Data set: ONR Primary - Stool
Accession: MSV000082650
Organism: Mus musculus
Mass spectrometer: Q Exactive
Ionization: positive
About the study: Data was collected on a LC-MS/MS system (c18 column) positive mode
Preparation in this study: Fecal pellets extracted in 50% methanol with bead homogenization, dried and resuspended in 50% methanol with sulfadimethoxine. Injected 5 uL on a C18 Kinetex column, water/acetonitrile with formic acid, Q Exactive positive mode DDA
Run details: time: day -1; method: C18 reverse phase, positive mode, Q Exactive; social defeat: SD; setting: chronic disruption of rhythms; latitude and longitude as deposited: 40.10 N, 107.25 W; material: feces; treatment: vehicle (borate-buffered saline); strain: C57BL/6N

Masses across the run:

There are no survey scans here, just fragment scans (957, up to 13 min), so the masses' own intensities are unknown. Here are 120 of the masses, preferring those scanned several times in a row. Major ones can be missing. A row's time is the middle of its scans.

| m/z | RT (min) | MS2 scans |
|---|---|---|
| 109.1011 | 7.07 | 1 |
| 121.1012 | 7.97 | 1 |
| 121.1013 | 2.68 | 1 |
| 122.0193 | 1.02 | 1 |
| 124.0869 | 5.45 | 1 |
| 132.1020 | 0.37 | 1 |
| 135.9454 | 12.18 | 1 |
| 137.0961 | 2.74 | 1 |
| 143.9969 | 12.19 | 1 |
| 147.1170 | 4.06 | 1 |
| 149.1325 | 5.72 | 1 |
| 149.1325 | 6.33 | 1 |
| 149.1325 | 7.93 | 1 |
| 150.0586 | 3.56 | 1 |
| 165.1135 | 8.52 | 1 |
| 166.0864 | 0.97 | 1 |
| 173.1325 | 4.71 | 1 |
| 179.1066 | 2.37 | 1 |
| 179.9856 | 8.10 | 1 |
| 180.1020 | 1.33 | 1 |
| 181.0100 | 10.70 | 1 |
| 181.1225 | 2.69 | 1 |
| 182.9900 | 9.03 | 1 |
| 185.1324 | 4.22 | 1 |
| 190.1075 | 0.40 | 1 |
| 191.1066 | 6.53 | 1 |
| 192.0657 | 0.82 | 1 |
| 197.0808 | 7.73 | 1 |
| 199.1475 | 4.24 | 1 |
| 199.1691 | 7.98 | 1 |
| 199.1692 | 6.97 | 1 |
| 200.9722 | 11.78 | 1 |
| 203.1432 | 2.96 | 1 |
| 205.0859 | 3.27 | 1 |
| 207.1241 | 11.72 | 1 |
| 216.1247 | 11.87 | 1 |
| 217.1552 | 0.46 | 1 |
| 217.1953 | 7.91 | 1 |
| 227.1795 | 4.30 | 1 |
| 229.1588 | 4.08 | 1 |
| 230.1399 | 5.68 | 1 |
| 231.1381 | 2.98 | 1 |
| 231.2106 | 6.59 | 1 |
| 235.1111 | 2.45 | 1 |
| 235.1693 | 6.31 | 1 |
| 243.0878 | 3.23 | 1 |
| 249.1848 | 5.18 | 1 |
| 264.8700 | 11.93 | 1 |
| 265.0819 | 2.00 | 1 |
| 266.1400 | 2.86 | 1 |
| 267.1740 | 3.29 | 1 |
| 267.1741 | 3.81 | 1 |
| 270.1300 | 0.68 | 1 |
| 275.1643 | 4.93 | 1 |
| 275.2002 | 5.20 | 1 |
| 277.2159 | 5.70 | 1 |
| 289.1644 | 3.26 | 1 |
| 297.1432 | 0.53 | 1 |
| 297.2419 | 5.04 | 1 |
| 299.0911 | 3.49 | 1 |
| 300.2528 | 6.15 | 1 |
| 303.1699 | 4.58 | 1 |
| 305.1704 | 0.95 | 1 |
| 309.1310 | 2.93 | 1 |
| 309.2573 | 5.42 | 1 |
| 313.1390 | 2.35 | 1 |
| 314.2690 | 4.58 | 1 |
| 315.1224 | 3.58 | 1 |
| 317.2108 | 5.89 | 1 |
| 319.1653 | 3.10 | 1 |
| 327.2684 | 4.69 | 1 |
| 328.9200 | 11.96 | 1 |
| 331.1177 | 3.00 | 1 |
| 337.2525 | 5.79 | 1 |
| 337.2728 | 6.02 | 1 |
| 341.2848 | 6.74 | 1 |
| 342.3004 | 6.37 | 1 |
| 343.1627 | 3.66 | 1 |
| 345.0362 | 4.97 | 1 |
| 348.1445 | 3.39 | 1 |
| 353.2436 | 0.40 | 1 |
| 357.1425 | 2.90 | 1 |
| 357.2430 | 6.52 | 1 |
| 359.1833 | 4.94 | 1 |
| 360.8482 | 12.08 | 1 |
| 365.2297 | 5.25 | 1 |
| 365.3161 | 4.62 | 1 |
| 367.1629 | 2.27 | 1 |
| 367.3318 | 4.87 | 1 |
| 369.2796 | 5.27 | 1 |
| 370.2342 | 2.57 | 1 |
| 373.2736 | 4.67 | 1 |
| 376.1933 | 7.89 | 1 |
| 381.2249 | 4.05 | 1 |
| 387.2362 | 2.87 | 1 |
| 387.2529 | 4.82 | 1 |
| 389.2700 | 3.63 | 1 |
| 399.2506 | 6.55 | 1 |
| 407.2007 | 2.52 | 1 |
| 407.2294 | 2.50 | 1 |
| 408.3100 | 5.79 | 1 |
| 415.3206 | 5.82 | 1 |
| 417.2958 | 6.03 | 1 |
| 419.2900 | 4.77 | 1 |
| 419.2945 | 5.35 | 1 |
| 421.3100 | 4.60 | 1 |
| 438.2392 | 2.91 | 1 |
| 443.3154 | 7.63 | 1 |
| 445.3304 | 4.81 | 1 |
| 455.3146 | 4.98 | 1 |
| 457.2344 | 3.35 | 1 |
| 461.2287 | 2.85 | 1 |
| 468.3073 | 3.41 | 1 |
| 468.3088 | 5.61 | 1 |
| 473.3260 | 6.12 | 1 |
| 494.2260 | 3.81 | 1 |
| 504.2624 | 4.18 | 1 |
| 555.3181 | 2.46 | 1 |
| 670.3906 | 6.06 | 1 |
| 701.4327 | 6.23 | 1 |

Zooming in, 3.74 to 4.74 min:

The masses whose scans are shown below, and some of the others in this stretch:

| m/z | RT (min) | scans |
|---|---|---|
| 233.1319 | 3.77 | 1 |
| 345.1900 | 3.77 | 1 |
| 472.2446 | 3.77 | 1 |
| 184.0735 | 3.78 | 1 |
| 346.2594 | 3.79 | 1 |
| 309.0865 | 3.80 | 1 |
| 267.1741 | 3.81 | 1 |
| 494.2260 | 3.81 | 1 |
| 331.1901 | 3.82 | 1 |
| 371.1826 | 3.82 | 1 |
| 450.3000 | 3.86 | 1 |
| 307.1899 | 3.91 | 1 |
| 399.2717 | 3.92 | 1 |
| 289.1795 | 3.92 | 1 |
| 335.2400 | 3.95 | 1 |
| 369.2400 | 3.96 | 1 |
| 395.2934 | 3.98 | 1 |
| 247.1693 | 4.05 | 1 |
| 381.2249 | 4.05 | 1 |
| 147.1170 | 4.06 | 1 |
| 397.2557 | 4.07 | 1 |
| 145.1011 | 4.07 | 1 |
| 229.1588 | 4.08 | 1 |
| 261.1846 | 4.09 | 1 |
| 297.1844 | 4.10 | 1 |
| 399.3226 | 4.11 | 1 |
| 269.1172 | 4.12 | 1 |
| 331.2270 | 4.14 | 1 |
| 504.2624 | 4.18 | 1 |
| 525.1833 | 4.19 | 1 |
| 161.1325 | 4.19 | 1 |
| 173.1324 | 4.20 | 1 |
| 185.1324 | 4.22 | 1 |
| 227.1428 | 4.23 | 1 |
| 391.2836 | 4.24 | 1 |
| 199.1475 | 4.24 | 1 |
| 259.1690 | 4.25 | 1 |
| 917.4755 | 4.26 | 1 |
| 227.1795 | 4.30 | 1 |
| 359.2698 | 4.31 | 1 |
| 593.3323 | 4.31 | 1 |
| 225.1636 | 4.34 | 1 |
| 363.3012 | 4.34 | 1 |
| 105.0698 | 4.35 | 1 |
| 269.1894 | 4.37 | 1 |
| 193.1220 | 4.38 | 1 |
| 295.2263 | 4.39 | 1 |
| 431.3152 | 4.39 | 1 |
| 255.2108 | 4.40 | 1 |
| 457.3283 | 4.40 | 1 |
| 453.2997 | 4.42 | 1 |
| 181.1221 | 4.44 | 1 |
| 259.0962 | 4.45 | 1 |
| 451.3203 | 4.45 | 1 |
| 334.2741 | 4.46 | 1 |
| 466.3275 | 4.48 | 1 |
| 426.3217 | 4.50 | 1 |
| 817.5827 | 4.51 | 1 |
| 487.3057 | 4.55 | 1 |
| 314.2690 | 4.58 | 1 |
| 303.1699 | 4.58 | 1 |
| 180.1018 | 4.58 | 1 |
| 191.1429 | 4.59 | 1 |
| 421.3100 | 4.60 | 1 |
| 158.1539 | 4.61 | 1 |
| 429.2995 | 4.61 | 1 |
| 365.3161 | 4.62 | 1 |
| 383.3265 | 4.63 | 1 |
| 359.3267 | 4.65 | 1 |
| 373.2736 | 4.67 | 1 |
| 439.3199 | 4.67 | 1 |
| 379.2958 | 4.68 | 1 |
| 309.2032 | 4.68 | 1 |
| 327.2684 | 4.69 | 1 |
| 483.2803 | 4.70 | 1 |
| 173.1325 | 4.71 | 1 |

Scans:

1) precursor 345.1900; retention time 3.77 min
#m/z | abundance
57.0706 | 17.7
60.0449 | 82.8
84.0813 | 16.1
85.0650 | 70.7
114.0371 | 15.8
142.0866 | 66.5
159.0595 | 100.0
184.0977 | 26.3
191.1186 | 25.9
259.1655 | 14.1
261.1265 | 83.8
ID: By mass alone: 142.0866 C7H12NO2+, 85.0650 C5H9O+, 84.0813 C5H10N+, 60.0449 C2H6NO+, 57.0706 C4H9+. Possible markers: 84.0813 (lysine or pipecolate immonium).

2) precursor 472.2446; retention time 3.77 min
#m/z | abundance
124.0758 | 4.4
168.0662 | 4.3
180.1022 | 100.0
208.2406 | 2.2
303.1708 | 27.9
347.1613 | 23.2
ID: Candidate ion formulas, none certain: C25H34N3O6+ 0.28; C23H39NO7P+ 0.23.

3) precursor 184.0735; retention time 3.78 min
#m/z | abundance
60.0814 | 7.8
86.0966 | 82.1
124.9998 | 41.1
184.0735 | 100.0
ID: Tentatively Phosphocholine, C[N+](C)(C)CCOP(=O)([O-])O (C5H15NO4P, [M]+).
Peak assignments: 60.0814: C3H10N+; 86.0966: C5H12N+; 124.9998: C2H6O4P+; 184.0735: precursor
Ranked candidates for C5H14NO4P [M]+: 63% Phosphocholine, C[N+](C)(C)CCOP(=O)([O-])O; 37% other

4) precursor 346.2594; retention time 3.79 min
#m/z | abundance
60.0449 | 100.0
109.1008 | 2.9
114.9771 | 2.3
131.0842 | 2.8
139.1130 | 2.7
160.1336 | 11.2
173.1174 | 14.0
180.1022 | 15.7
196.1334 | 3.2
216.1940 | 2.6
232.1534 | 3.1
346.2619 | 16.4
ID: Candidate ion formulas, none certain: C18H36NO5+ 0.83. Under C18H36NO5+: assigned ions: 180.1022 C10H14NO2+, 173.1174 C9H17O3+, 160.1336 C8H18NO2+, 60.0449 C2H6NO+.

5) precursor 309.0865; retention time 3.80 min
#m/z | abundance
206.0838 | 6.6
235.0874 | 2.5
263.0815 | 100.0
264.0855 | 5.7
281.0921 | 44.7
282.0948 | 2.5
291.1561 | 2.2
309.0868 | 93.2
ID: [M+H]+ of C17H12N2O4, probably Flazin, O=C(O)c1cc2c([nH]c3ccccc32)c(-c2ccc(CO)o2)n1.
Peak assignments: 263.0815: C16H11N2O2+; 281.0921: C16H13N2O3+; 309.0868: precursor
Ranked candidates for C17H12N2O4 [M+H]+: 75% Flazin, O=C(O)c1cc2c([nH]c3ccccc32)c(-c2ccc(CO)o2)n1; 25% other

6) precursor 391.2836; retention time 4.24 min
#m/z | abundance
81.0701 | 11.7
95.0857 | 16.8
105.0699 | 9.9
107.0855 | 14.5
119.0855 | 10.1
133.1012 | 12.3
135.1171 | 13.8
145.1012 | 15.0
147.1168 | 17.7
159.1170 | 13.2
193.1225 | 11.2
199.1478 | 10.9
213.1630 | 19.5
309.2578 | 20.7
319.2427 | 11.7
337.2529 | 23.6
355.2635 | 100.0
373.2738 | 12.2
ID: Putatively cholic acid (C24H40O5, [M+H-H2O]+): CC(CCC(=O)O)C1CCC2C3C(O)CC4CC(O)CCC4(C)C3CC(O)C12C.
Peak assignments: 81.0701: C6H9+; 95.0857: C7H11+; 105.0699: C8H9+; 107.0855: C8H11+; 119.0855: C9H11+; 133.1012: C10H13+; 135.1171: C10H15+; 145.1012: C11H13+; 147.1168: C11H15+; 159.1170: C12H15+; 193.1225: C12H17O2+; 199.1478: C15H19+; 213.1630: C16H21+; 309.2578: C23H33+; 319.2427: C24H31+; 337.2529: C24H33O+; 355.2635: C24H35O2+; 373.2738: C24H37O3+

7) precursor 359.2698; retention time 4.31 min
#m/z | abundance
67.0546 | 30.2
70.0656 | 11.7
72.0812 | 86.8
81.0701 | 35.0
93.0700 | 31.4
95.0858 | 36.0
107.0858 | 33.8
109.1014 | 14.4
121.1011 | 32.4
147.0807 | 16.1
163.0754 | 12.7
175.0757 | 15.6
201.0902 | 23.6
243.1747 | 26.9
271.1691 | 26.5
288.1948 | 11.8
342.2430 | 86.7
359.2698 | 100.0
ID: Ion formula probably C22H35N2O2+.
Peak assignments: 67.0546: C5H7+; 70.0656: C4H8N+; 72.0812: C4H10N+; 81.0701: C6H9+; 93.0700: C7H9+; 95.0858: C7H11+; 107.0858: C8H11+; 109.1014: C8H13+; 121.1011: C9H13+; 147.0807: C10H11O+; 163.0754: C10H11O2+; 175.0757: C11H11O2+; 201.0902: C13H13O2+; 243.1747: C17H23O+; 271.1691: C18H23O2+; 288.1948: C18H26NO2+; 342.2430: C22H32NO2+; 359.2698: precursor

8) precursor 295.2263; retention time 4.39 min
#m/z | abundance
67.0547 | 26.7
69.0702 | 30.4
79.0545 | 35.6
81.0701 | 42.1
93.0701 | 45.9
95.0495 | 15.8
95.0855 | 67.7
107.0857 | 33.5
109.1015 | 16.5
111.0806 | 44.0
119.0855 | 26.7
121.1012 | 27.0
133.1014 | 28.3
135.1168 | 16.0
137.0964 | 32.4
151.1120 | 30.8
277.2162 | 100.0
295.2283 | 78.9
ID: Composition C18H31O3+; not identified further.
Peak assignments: 67.0547: C5H7+; 69.0702: C5H9+; 79.0545: C6H7+; 81.0701: C6H9+; 93.0701: C7H9+; 95.0495: C6H7O+; 95.0855: C7H11+; 107.0857: C8H11+; 109.1015: C8H13+; 111.0806: C7H11O+; 119.0855: C9H11+; 121.1012: C9H13+; 133.1014: C10H13+; 135.1168: C10H15+; 137.0964: C9H13O+; 151.1120: C10H15O+; 277.2162: C18H29O2+; 295.2283: precursor

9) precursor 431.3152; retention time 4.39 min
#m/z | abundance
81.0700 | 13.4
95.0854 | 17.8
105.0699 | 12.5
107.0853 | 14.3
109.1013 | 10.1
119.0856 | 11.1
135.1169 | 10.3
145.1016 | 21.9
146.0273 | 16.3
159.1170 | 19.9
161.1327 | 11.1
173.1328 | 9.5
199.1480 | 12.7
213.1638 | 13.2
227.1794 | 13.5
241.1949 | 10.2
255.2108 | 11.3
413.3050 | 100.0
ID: Composition C27H43O4+; not identified further. Likely class: Steroids and steroid derivatives.
Peak assignments: 81.0700: C6H9+; 95.0854: C7H11+; 105.0699: C8H9+; 107.0853: C8H11+; 109.1013: C8H13+; 119.0856: C9H11+; 135.1169: C10H15+; 145.1016: C11H13+; 159.1170: C12H15+; 161.1327: C12H17+; 173.1328: C13H17+; 199.1480: C15H19+; 213.1638: C16H21+; 227.1794: C17H23+; 241.1949: C18H25+; 255.2108: C19H27+; 413.3050: C27H41O3+

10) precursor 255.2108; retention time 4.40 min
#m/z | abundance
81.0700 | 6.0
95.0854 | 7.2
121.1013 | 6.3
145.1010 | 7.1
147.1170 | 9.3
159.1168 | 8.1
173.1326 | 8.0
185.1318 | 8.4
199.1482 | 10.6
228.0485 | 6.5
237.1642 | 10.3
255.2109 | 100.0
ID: Ion formula probably C19H27+.
Peak assignments: 81.0700: C6H9+; 95.0854: C7H11+; 121.1013: C9H13+; 145.1010: C11H13+; 147.1170: C11H15+; 159.1168: C12H15+; 173.1326: C13H17+; 185.1318: C14H17+; 199.1482: C15H19+; 255.2109: precursor

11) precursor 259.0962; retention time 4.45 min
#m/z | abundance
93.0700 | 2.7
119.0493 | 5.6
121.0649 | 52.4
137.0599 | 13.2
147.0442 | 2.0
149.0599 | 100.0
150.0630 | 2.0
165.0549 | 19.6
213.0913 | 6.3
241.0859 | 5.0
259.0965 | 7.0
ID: C15H14O4, seen as [M+H]+; assigned to O-Desmethylangolensin, CC(C(=O)c1ccc(O)cc1O)c1ccc(O)cc1. Likely class: Stilbenes.
Peak assignments: 119.0493: C8H7O+; 121.0649: C8H9O+; 137.0599: C8H9O2+; 149.0599: C9H9O2+; 165.0549: C9H9O3+; 213.0913: C14H13O2+; 241.0859: C15H13O3+; 259.0965: precursor
Ranked candidates for C15H14O4 [M+H]+: 97% O-Desmethylangolensin, CC(C(=O)c1ccc(O)cc1O)c1ccc(O)cc1; 3% other

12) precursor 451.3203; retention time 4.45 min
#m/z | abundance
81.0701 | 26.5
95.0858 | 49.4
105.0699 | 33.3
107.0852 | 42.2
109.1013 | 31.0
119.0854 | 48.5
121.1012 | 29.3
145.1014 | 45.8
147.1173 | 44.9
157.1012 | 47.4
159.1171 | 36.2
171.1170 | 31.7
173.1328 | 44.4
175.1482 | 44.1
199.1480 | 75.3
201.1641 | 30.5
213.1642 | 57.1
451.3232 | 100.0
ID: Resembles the [M+H]+ spectrum of 3-Hydroxy-11-ursen-28,13-olide (CC1CCC23CCC4(C)C5(C)CCC6C(C)(C)C(O)CCC6(C)C5C=CC4(OC2=O)C3C1C, m/z 455.3520); the precursor differs by -H4. So [M+H]+ of C30H42O3. The formula is firmer than the structure.
Peak assignments: 81.0701: C6H9+; 95.0858: C7H11+; 105.0699: C8H9+; 107.0852: C8H11+; 109.1013: C8H13+; 119.0854: C9H11+; 121.1012: C9H13+; 145.1014: C11H13+; 147.1173: C11H15+; 157.1012: C12H13+; 159.1171: C12H15+; 171.1170: C13H15+; 173.1328: C13H17+; 175.1482: C13H19+; 199.1480: C15H19+; 201.1641: C15H21+; 451.3232: precursor

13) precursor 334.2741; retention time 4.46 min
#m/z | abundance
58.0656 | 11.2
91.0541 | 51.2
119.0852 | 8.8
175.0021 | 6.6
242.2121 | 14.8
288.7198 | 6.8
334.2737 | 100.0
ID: Likely formula C21H36NO2 ([M]+, ion C21H36NO2+).
Peak assignments: 58.0656: C3H8N+; 91.0541: C7H7+; 119.0852: C9H11+; 242.2121: C14H28NO2+; 334.2737: precursor
Ranked candidates for C21H36NO2 [M]+: 20% C[N+](C)(CCCCCCCCCCCC(=O)O)Cc1ccccc1 (in silico); 80% other

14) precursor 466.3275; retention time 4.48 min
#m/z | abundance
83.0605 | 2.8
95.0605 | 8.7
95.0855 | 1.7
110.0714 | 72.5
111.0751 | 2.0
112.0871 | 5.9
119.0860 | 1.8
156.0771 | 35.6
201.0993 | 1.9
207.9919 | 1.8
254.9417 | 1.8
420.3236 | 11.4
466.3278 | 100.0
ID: Composition C25H44N3O5+; not identified further.
Peak assignments: 95.0605: C5H7N2+; 110.0714: C5H8N3+; 112.0871: C5H10N3+; 156.0771: C6H10N3O2+; 420.3236: C24H42N3O3+; 466.3278: precursor

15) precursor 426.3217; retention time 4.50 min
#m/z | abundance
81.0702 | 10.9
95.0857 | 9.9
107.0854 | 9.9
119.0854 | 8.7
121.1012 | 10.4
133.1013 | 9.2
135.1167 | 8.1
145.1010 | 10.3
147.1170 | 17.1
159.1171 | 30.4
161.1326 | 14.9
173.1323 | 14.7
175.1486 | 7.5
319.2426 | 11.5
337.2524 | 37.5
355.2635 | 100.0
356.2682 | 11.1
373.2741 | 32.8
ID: [M+NH4]+ of C24H40O5, probably Muricholic acid, CC(CCC(=O)O)C1CCC2C3C(O)C(O)C4CC(O)CCC4(C)C3CCC12C. Likely class: Steroids and steroid derivatives.
Peak assignments: 81.0702: C6H9+; 95.0857: C7H11+; 107.0854: C8H11+; 119.0854: C9H11+; 121.1012: C9H13+; 133.1013: C10H13+; 135.1167: C10H15+; 145.1010: C11H13+; 147.1170: C11H15+; 159.1171: C12H15+; 161.1326: C12H17+; 173.1323: C13H17+; 175.1486: C13H19+; 337.2524: C24H33O+; 355.2635: C24H35O2+; 373.2741: C24H37O3+
Ranked candidates for C24H40O5 [M+NH4]+: 73% Muricholic acid, CC(CCC(=O)O)C1CCC2C3C(O)C(O)C4CC(O)CCC4(C)C3CCC12C; 5% CC(CCC(=O)O)C1CCC2C3C(O)CC4CC(O)CCC4(C)C3C(O)CC12C; 22% other

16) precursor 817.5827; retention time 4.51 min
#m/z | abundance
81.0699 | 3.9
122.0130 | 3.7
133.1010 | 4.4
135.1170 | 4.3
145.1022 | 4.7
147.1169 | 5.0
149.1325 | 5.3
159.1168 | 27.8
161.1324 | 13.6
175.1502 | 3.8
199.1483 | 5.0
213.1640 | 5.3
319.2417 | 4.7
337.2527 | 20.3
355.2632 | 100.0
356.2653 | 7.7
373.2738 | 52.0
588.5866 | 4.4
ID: Elutes with scan 15, and the two masses fit one molecule, C24H40O5, as [M+NH4]+ there and [2M+H]+ here. So this ion is probably C48H81O10+.
Peak assignments: 133.1010: C10H13+; 135.1170: C10H15+; 145.1022: C11H13+; 147.1169: C11H15+; 149.1325: C11H17+; 159.1168: C12H15+; 161.1324: C12H17+; 199.1483: C15H19+; 213.1640: C16H21+; 319.2417: C24H31+; 337.2527: C24H33O+; 355.2632: C24H35O2+; 373.2738: C24H37O3+

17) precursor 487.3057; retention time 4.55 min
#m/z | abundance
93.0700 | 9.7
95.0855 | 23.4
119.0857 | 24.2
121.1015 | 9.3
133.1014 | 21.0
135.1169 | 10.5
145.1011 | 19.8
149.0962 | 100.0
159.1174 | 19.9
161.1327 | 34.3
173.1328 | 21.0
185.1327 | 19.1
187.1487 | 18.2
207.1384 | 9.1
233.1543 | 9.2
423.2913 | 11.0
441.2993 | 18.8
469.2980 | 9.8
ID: Composition C29H43O6+; not identified further.
Peak assignments: 93.0700: C7H9+; 95.0855: C7H11+; 119.0857: C9H11+; 121.1015: C9H13+; 133.1014: C10H13+; 135.1169: C10H15+; 145.1011: C11H13+; 149.0962: C10H13O+; 159.1174: C12H15+; 161.1327: C12H17+; 173.1328: C13H17+; 185.1327: C14H17+; 187.1487: C14H19+; 207.1384: C13H19O2+; 233.1543: C15H21O2+; 423.2913: C28H39O3+; 441.2993: C28H41O4+

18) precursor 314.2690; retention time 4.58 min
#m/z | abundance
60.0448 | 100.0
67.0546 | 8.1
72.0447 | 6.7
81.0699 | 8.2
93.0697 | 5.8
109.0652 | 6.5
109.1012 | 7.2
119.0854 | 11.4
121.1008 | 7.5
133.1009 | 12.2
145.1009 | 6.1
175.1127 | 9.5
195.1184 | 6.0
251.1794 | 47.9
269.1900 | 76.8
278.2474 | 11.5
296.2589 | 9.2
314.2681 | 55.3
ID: Composition C18H36NO3+; not identified further.
Peak assignments: 60.0448: C2H6NO+; 67.0546: C5H7+; 72.0447: C3H6NO+; 81.0699: C6H9+; 93.0697: C7H9+; 109.0652: C7H9O+; 109.1012: C8H13+; 119.0854: C9H11+; 121.1008: C9H13+; 133.1009: C10H13+; 145.1009: C11H13+; 278.2474: C18H32NO+; 296.2589: C18H34NO2+; 314.2681: precursor
Ranked candidates for C18H35NO3 [M+H]+: 14% 12-[5-hydroxy-6-(hydroxymethyl)piperidin-2-yl]dodecan-2-one, CC(=O)CCCCCCCCCCC1CCC(O)C(CO)N1; 9% Prosopinine, CCC(=O)CCCCCCCCCC1CCC(O)C(CO)N1; 4% 12-[5-hydroxy-6-(hydroxymethyl)piperidin-2-yl]dodecan-6-one, CCCCCC(=O)CCCCCCC1CCC(O)C(CO)N1; 73% other

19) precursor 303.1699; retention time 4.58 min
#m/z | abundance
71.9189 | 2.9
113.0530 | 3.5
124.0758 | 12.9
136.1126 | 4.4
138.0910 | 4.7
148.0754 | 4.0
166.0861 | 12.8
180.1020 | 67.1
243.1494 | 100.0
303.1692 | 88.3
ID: Likely formula C17H22N2O3 ([M+H]+, ion C17H23N2O3+). Likely class: Tetrapyrroles and derivatives.
Peak assignments: 124.0758: C7H10NO+; 136.1126: C9H14N+; 138.0910: C8H12NO+; 166.0861: C9H12NO2+; 180.1020: C10H14NO2+; 243.1494: C15H19N2O+; 303.1692: precursor
Ranked candidates for C17H22N2O3 [M+H]+: 17% CCC1=C(C)C(=O)NC1=Cc1[nH]c(C)c(CCC(=O)O)c1C; 4% CCC1=C(C)C(=O)NC1=Cc1[nH]c(C)c(CC(=O)OC)c1C; 4% C=CC1=C(C)C(Cc2[nH]cc(CCC(=O)OC)c2C)NC1=O; 75% other

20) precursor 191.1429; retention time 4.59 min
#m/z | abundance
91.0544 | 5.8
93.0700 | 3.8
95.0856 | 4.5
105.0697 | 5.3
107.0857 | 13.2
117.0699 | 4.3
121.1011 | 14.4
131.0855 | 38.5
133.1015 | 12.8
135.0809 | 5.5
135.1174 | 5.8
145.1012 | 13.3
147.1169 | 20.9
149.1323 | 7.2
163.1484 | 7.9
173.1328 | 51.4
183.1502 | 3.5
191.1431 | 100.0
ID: Composition C13H19O+; not identified further.
Peak assignments: 91.0544: C7H7+; 93.0700: C7H9+; 95.0856: C7H11+; 105.0697: C8H9+; 107.0857: C8H11+; 117.0699: C9H9+; 121.1011: C9H13+; 131.0855: C10H11+; 133.1015: C10H13+; 135.0809: C9H11O+; 135.1174: C10H15+; 145.1012: C11H13+; 147.1169: C11H15+; 149.1323: C11H17+; 163.1484: C12H19+; 173.1328: C13H17+; 191.1431: precursor

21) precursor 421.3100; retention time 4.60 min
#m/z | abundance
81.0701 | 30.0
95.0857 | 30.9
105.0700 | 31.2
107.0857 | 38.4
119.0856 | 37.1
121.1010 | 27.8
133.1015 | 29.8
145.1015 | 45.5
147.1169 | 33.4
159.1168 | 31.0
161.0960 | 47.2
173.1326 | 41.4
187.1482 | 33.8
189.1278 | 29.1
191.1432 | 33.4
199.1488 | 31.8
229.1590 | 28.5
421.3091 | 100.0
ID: Composition C29H41O2+; not identified further.
Peak assignments: 81.0701: C6H9+; 95.0857: C7H11+; 105.0700: C8H9+; 107.0857: C8H11+; 119.0856: C9H11+; 121.1010: C9H13+; 133.1015: C10H13+; 145.1015: C11H13+; 147.1169: C11H15+; 159.1168: C12H15+; 161.0960: C11H13O+; 173.1326: C13H17+; 187.1482: C14H19+; 189.1278: C13H17O+; 191.1432: C13H19O+; 199.1488: C15H19+; 229.1590: C16H21O+; 421.3091: precursor

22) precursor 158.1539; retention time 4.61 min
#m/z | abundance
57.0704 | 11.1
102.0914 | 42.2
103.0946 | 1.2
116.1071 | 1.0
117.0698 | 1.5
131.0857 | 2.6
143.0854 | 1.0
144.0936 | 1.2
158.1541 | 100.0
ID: Likely formula C9H19NO ([M+H]+, ion C9H20NO+).
Peak assignments: 57.0704: C4H9+; 102.0914: C5H12NO+; 158.1541: precursor

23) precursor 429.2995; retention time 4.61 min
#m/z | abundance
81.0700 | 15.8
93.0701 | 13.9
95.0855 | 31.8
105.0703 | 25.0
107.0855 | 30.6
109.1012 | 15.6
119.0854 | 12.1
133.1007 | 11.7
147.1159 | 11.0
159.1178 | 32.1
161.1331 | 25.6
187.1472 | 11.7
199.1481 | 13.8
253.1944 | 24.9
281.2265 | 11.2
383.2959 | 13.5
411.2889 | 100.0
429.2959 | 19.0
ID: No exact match. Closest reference: 9-acetyl-17-hydroxy-10,14-dimethyl-20-oxahexacyclo[11.9.0.0<2,10>.0<4,9>.0<14, 19>.0<19,21>]docosane, CC(=O)C12CCCCC1CC1C3CC4OC45CC(O)CCC5(C)C3CCC12C ([M+H]+ 387.2894), shifted by +42.0106 (+C2H2O). So [M+H]+ of C27H40O4. The scaffold is a hypothesis.
Peak assignments: 81.0700: C6H9+; 93.0701: C7H9+; 95.0855: C7H11+; 105.0703: C8H9+; 107.0855: C8H11+; 109.1012: C8H13+; 119.0854: C9H11+; 133.1007: C10H13+; 159.1178: C12H15+; 161.1331: C12H17+; 199.1481: C15H19+; 411.2889: C27H39O3+; 429.2959: precursor

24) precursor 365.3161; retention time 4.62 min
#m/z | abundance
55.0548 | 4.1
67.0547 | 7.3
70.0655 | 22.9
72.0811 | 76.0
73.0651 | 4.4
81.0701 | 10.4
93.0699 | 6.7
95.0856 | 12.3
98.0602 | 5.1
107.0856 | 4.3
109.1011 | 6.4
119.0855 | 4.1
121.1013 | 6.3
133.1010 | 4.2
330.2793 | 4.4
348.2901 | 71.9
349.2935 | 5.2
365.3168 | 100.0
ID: Composition C22H41N2O2+; not identified further.
Peak assignments: 55.0548: C4H7+; 67.0547: C5H7+; 70.0655: C4H8N+; 72.0811: C4H10N+; 73.0651: C4H9O+; 81.0701: C6H9+; 93.0699: C7H9+; 95.0856: C7H11+; 98.0602: C5H8NO+; 107.0856: C8H11+; 109.1011: C8H13+; 119.0855: C9H11+; 121.1013: C9H13+; 133.1010: C10H13+; 330.2793: C22H36NO+; 348.2901: C22H38NO2+; 365.3168: precursor

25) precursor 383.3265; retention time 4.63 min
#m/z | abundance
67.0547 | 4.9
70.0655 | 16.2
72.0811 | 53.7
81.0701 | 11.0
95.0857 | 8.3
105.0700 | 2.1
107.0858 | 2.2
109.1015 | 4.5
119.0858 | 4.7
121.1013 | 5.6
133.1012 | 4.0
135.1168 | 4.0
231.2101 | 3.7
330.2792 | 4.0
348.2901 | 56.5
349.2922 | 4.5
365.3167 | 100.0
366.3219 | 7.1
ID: Likely formula C22H42N2O3 ([M+H]+, ion C22H43N2O3+).
Peak assignments: 67.0547: C5H7+; 70.0655: C4H8N+; 72.0811: C4H10N+; 81.0701: C6H9+; 95.0857: C7H11+; 109.1015: C8H13+; 119.0858: C9H11+; 121.1013: C9H13+; 133.1012: C10H13+; 135.1168: C10H15+; 330.2792: C22H36NO+; 348.2901: C22H38NO2+; 365.3167: C22H41N2O2+

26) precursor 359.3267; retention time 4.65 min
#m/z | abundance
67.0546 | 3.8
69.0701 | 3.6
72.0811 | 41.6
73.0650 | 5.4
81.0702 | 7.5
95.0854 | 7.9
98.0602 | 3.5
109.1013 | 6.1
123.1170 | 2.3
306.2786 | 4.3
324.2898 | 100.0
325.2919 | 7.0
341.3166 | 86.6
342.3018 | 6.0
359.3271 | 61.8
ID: Likely formula C20H42N2O3 ([M+H]+, ion C20H43N2O3+).
Peak assignments: 72.0811: C4H10N+; 73.0650: C4H9O+; 81.0702: C6H9+; 95.0854: C7H11+; 109.1013: C8H13+; 306.2786: C20H36NO+; 324.2898: C20H38NO2+; 341.3166: C20H41N2O2+; 342.3018: C20H40NO3+; 359.3271: precursor
Ranked candidates for C20H42N2O3 [M+H]+: 8% NCCCCNC(=O)CCCCCCCCC(O)CCCCCCO (in silico); 7% NCCCCNC(=O)CCCCCCCC(O)CCCCCCCO (in silico); 85% other

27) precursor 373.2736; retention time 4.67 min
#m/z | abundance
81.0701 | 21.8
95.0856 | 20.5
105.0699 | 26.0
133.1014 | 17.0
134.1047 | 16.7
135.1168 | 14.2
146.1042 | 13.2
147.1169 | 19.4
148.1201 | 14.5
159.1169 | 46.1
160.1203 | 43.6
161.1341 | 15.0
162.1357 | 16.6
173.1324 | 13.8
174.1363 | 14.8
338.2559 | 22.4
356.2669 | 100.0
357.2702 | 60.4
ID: Ion formula probably C24H37O3+. Some main peaks are unassigned, so the spectrum may be mixed.

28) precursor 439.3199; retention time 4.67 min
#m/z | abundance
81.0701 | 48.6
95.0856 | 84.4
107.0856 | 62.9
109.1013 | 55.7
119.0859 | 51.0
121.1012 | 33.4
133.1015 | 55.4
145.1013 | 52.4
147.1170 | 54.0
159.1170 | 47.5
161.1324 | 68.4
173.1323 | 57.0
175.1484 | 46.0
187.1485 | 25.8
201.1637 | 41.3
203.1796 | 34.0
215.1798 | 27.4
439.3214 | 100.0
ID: Level 3: related to the [M+H]+ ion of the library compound, CC(=CCCC(C)C1CCC2(C)C3=CCC4C(C)(C)C(=O)CCC4(C)C3CCC12C)C(=O)O, with -CH4 (-16.0313 Da). So [M+H]+ of C29H42O3. The formula is firmer than the structure.
Peak assignments: 81.0701: C6H9+; 95.0856: C7H11+; 107.0856: C8H11+; 109.1013: C8H13+; 119.0859: C9H11+; 121.1012: C9H13+; 133.1015: C10H13+; 145.1013: C11H13+; 147.1170: C11H15+; 159.1170: C12H15+; 161.1324: C12H17+; 173.1323: C13H17+; 175.1484: C13H19+; 187.1485: C14H19+; 201.1637: C15H21+; 203.1796: C15H23+; 215.1798: C16H23+; 439.3214: precursor

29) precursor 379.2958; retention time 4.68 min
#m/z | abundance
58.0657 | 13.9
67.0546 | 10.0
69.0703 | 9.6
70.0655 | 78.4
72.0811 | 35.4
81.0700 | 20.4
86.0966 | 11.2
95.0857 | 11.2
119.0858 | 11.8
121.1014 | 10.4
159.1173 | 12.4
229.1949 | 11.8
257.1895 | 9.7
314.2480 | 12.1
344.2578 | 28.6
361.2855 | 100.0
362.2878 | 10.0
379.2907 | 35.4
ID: Ion formula probably C22H39N2O3+.
Peak assignments: 58.0657: C3H8N+; 67.0546: C5H7+; 69.0703: C5H9+; 70.0655: C4H8N+; 72.0811: C4H10N+; 81.0700: C6H9+; 86.0966: C5H12N+; 95.0857: C7H11+; 119.0858: C9H11+; 121.1014: C9H13+; 159.1173: C12H15+; 229.1949: C17H25+; 314.2480: C21H32NO+; 344.2578: C22H34NO2+; 361.2855: C22H37N2O2+

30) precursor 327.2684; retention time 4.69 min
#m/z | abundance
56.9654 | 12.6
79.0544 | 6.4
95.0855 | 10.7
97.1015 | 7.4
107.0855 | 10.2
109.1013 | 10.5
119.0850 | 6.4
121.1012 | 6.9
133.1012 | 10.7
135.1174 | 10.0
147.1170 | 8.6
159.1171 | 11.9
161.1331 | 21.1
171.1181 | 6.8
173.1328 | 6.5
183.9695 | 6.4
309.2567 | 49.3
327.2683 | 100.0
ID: Composition C23H35O+; not identified further. Likely class: Steroids and steroid derivatives.
Peak assignments: 79.0544: C6H7+; 95.0855: C7H11+; 97.1015: C7H13+; 107.0855: C8H11+; 109.1013: C8H13+; 119.0850: C9H11+; 121.1012: C9H13+; 133.1012: C10H13+; 135.1174: C10H15+; 147.1170: C11H15+; 159.1171: C12H15+; 161.1331: C12H17+; 173.1328: C13H17+; 309.2567: C23H33+; 327.2683: precursor
Ranked candidates for C23H34O [M+H]+: 36% C#CC(C)C1CCC2C3CC=C4CC(O)CCC4(C)C3CCC12C; 6% CC(=O)C1=C(C)CC2C3CC=C4CC(C)CCC4(C)C3CCC12C; 6% C#CC1CCC2(C)C(CCC3C2CCC2(C)C(C(C)=O)CCC32)C1; 4% C=C1C=CCC23CCC4C(CCC5CC(O)CCC54C)C2CCC13; 4% CC#CC1(C)CCC2C3CCC4CC(=O)CCC4(C)C3CCC21C; 44% other

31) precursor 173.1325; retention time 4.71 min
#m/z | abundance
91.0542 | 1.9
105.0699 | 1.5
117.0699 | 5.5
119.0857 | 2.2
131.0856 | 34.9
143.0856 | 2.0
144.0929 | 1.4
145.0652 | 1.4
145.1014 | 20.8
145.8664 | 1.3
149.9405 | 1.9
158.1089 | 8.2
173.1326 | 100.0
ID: Composition C13H17+; not identified further.
Peak assignments: 91.0542: C7H7+; 105.0699: C8H9+; 117.0699: C9H9+; 119.0857: C9H11+; 131.0856: C10H11+; 143.0856: C11H11+; 145.1014: C11H13+; 158.1089: C12H14+•; 173.1326: precursor

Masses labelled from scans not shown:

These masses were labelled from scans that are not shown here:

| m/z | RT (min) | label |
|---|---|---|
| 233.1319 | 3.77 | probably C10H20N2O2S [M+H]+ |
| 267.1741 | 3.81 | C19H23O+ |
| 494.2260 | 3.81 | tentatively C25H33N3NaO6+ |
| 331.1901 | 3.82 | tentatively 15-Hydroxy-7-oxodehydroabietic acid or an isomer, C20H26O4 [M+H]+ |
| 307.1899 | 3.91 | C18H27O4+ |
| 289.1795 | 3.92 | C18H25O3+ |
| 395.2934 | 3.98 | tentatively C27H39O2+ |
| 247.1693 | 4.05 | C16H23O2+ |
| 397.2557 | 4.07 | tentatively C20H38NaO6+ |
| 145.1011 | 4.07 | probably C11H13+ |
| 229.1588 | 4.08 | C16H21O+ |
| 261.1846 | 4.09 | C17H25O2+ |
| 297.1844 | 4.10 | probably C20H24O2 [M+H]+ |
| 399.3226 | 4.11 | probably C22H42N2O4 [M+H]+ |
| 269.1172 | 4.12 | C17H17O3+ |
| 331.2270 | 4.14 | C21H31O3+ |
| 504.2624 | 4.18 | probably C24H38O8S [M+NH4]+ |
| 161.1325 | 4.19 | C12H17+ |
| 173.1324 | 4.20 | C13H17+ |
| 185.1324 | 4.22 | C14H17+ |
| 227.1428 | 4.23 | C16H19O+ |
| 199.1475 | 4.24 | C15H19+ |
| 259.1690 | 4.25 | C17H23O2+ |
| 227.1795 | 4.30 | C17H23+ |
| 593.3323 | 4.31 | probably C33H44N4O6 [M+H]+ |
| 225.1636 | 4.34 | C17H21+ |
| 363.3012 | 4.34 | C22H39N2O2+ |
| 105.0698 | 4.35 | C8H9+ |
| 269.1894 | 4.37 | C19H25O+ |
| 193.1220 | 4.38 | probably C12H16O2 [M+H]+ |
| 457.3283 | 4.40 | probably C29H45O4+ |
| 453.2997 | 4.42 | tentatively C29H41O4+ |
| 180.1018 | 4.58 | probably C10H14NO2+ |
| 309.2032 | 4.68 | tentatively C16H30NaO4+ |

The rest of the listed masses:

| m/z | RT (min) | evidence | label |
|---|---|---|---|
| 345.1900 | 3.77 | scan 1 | unlabelled |
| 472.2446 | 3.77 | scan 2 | unlabelled |
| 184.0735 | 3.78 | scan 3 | tentatively Phosphocholine, C5H15NO4P [M]+ |
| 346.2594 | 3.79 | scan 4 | unlabelled |
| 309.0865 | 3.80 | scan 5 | likely Flazin, C17H12N2O4 [M+H]+ |
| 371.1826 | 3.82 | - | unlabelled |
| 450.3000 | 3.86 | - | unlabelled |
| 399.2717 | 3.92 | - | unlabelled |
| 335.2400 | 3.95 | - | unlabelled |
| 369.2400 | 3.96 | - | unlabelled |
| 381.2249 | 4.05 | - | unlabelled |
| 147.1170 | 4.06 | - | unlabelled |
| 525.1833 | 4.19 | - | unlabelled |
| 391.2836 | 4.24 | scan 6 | putatively cholic acid, C24H40O5 [M+H-H2O]+ |
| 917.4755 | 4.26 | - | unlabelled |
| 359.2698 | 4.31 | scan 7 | tentatively C22H35N2O2+ |
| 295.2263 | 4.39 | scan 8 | C18H31O3+ |
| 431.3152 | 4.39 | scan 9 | C27H43O4+ |
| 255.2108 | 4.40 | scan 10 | tentatively C19H27+ |
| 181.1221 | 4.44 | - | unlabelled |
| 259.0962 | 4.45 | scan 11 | O-Desmethylangolensin, C15H14O4 [M+H]+ |
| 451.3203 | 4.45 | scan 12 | probably C30H42O3 [M+H]+ |
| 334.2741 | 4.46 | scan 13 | probably C21H36NO2 [M]+ |
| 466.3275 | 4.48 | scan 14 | C25H44N3O5+ |
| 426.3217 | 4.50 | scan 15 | likely Muricholic acid, C24H40O5 [M+NH4]+ |
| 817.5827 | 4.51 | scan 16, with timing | probably [2M+H]+ of the molecule that gives 426.3217 (likely Muricholic acid) |
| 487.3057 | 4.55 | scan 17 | C29H43O6+ |
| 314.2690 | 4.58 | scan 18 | C18H36NO3+ |
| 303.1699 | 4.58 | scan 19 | probably C17H22N2O3 [M+H]+ |
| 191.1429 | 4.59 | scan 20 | C13H19O+ |
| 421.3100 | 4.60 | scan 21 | C29H41O2+ |
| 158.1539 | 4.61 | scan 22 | probably C9H19NO [M+H]+ |
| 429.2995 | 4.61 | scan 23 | probably C27H40O4 [M+H]+ |
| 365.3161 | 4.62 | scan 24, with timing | probably [M+H-H2O]+ of the molecule that gives 383.3265 (C22H42N2O3) |
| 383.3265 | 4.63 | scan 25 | probably C22H42N2O3 [M+H]+ |
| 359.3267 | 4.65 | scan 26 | probably C20H42N2O3 [M+H]+ |
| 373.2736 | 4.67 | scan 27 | tentatively C24H37O3+ (the spectrum may be mixed) |
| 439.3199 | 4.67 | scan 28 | probably C29H42O3 [M+H]+ |
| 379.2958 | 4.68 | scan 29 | tentatively C22H39N2O3+ |
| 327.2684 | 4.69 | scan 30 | C23H35O+ |
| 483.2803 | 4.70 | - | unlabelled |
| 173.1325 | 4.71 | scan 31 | C13H17+ |

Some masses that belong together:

- At 4.50 min, 2 masses probably come from one molecule, likely Muricholic acid (C24H40O5): 426.3217 [M+NH4]+ and 817.5827 [2M+H]+.
- At 4.63 min, 2 masses probably come from one molecule, C22H42N2O3: 383.3265 [M+H]+ and 365.3161 [M+H-H2O]+.